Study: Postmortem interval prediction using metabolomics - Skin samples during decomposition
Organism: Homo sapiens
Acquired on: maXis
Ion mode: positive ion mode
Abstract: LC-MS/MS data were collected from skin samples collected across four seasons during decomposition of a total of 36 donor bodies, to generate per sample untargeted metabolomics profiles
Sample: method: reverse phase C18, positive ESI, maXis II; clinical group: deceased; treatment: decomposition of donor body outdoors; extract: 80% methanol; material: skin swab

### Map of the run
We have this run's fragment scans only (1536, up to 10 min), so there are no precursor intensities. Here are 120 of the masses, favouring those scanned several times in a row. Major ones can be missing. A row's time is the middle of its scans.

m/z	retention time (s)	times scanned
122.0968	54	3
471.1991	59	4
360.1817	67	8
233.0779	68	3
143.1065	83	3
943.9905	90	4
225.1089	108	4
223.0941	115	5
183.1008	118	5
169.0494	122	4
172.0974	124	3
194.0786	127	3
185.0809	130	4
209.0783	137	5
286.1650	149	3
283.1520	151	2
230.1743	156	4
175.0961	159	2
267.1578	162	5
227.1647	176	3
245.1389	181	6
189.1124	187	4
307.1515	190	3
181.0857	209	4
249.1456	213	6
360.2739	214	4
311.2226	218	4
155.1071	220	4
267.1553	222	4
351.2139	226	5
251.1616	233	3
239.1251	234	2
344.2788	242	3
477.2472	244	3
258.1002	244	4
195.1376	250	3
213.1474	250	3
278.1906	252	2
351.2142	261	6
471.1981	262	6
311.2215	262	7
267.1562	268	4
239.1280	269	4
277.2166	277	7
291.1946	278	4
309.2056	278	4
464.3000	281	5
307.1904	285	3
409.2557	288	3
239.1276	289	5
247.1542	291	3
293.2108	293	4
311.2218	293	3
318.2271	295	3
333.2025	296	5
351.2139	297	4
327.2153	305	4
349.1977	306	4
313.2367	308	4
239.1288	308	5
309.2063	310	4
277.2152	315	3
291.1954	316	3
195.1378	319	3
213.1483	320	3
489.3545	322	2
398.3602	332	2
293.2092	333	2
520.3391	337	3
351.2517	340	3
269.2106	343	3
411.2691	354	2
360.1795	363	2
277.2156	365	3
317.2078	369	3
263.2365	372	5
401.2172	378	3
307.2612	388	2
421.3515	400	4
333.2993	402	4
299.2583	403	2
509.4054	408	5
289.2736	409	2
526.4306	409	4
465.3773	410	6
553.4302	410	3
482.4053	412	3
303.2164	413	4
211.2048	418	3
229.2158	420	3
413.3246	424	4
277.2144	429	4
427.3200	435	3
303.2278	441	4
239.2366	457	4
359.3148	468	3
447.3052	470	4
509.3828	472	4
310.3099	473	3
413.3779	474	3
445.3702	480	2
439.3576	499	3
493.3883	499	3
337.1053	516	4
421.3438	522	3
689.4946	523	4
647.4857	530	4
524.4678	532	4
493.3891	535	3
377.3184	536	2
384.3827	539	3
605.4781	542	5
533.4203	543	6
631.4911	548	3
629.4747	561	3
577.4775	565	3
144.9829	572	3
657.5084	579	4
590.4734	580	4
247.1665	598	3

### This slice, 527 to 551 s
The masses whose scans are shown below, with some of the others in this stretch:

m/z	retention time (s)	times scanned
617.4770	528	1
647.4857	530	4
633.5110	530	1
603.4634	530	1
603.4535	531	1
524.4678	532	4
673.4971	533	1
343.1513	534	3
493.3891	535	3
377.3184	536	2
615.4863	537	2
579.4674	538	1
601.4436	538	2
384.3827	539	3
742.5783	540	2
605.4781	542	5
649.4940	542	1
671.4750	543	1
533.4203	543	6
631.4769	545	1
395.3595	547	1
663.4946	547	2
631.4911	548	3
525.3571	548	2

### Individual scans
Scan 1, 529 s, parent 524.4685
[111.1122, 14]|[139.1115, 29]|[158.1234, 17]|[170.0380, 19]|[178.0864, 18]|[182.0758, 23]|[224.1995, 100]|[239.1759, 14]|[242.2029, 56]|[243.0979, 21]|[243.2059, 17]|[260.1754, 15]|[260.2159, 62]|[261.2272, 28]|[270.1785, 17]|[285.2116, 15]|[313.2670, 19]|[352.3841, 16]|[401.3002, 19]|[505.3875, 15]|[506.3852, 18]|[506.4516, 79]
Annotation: A weak lead: Cer 32:2;O3, C32H61NO4, [M+H]+. A better scan would help confirm this.
Annotated peaks:
- m/z 506.4516 C32H60NO3+ loss of H2O
- m/z 224.1995 C14H26NO+
- m/z 178.0864 C10H12NO2+
- m/z 139.1115 C9H15O+

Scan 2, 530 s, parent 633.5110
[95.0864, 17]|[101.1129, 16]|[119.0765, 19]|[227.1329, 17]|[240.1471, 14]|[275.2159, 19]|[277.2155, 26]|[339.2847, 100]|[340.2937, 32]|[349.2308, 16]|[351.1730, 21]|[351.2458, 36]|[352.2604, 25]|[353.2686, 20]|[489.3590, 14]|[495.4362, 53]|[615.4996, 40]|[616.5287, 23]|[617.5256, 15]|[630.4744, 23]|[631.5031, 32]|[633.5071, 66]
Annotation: Tentative composition C39H69O6+. A better scan would help confirm this. Much of the strong signal is not assigned to this ion.

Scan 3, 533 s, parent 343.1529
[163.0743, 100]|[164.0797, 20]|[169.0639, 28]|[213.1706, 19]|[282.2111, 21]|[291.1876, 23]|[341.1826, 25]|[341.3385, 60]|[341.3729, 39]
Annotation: Tentatively Di(propylene glycol) dibenzoate, CC(COCC(C)OC(=O)c1ccccc1)OC(=O)c1ccccc1 (C20H22O5, [M+H]+). Much of the strong signal is not assigned to this ion.

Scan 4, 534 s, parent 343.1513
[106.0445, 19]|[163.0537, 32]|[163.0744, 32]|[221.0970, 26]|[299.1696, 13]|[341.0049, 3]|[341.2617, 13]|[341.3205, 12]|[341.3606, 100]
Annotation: Composition C20H23O5+; not identified further. A better scan would help confirm this. Much of the strong signal is not assigned to this ion.

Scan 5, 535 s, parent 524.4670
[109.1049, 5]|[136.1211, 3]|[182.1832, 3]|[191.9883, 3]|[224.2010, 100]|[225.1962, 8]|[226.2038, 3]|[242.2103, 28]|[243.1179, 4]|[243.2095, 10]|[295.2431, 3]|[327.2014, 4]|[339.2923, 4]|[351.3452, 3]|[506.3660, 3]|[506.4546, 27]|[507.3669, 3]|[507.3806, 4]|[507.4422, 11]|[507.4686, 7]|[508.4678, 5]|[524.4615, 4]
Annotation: Likely the lipid Cer 32:2;O3 (C32H61NO4, [M+H]+).
Annotated peaks:
- m/z 524.4615 precursor
- m/z 507.4422 C32H59O4+ loss of NH3
- m/z 506.4546 C32H60NO3+ loss of H2O
- m/z 339.2923 C21H39O3+
- m/z 243.2095 C18H27+
- m/z 242.2103 C14H28NO2+
- m/z 224.2010 C14H26NO+

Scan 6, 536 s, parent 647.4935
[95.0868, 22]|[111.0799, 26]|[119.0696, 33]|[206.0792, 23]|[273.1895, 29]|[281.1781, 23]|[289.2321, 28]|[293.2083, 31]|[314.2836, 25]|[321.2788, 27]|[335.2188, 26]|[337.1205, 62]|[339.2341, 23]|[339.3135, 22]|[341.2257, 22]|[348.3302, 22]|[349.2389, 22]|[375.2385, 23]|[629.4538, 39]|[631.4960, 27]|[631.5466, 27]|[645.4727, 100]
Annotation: Low-mass fragments fit 119.0696 C5H11O3+, 95.0868 C7H11+.

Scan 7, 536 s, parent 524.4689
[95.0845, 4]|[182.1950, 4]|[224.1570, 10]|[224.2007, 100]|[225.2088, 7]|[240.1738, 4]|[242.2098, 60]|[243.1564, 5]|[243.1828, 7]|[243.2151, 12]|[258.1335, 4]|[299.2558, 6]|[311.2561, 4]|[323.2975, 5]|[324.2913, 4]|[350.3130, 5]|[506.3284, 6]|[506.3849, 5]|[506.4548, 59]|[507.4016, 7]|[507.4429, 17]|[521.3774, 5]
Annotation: A weak lead: Cer 32:2;O3, C32H61NO4, [M+H]+.
Annotated peaks:
- m/z 507.4429 C32H59O4+ loss of NH3
- m/z 506.4548 C32H60NO3+ loss of H2O
- m/z 324.2913 C20H38NO2+
- m/z 323.2975 C21H39O2+
- m/z 311.2561 C19H35O3+
- m/z 299.2558 C18H35O3+
- m/z 242.2098 C14H28NO2+
- m/z 240.1738 C17H22N+
- m/z 224.2007 C14H26NO+
- m/z 95.0845 C7H11+

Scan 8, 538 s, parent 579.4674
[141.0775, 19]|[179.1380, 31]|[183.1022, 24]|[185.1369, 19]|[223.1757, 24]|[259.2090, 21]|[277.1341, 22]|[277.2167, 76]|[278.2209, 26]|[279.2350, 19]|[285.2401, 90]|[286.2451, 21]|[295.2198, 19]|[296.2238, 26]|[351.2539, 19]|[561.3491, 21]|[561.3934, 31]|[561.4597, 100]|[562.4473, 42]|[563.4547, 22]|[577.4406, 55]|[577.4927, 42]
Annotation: Neutral losses: NH3 to 562.4473, H2O to 561.4597.

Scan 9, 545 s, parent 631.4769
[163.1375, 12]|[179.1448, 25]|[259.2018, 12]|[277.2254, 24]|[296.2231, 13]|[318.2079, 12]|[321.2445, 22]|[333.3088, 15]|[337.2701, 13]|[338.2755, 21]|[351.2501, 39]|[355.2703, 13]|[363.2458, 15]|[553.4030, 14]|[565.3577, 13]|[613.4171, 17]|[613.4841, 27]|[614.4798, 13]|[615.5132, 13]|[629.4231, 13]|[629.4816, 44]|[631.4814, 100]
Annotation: No annotation.

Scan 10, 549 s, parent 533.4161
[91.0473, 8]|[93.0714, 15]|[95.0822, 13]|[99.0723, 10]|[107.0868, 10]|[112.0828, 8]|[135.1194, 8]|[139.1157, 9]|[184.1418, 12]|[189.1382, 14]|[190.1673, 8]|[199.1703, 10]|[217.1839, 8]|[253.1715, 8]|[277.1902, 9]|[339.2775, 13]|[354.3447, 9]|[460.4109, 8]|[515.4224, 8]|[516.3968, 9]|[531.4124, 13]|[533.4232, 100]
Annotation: Low-mass fragments fit 107.0868 C8H11+, 93.0714 C7H9+.

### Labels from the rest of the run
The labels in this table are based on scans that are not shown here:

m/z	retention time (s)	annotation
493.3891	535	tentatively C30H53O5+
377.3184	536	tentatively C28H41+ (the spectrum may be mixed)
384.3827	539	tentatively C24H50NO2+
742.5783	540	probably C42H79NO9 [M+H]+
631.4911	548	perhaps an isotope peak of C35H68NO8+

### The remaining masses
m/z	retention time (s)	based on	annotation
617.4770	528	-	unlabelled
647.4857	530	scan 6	unlabelled
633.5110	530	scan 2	tentatively C39H69O6+ (the spectrum may be mixed)
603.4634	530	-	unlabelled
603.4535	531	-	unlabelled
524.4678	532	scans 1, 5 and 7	likely Cer 32:2;O3, C32H61NO4 [M+H]+
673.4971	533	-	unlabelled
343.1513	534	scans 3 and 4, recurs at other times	tentatively Di(propylene glycol) dibenzoate, C20H22O5 [M+H]+ (the spectrum may be mixed), usually a lab contaminant (perhaps background, or a peak's tail)
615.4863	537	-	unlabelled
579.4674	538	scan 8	unlabelled
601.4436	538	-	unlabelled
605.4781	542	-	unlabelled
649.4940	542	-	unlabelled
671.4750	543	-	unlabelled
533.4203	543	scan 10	unlabelled
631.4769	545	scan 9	unlabelled
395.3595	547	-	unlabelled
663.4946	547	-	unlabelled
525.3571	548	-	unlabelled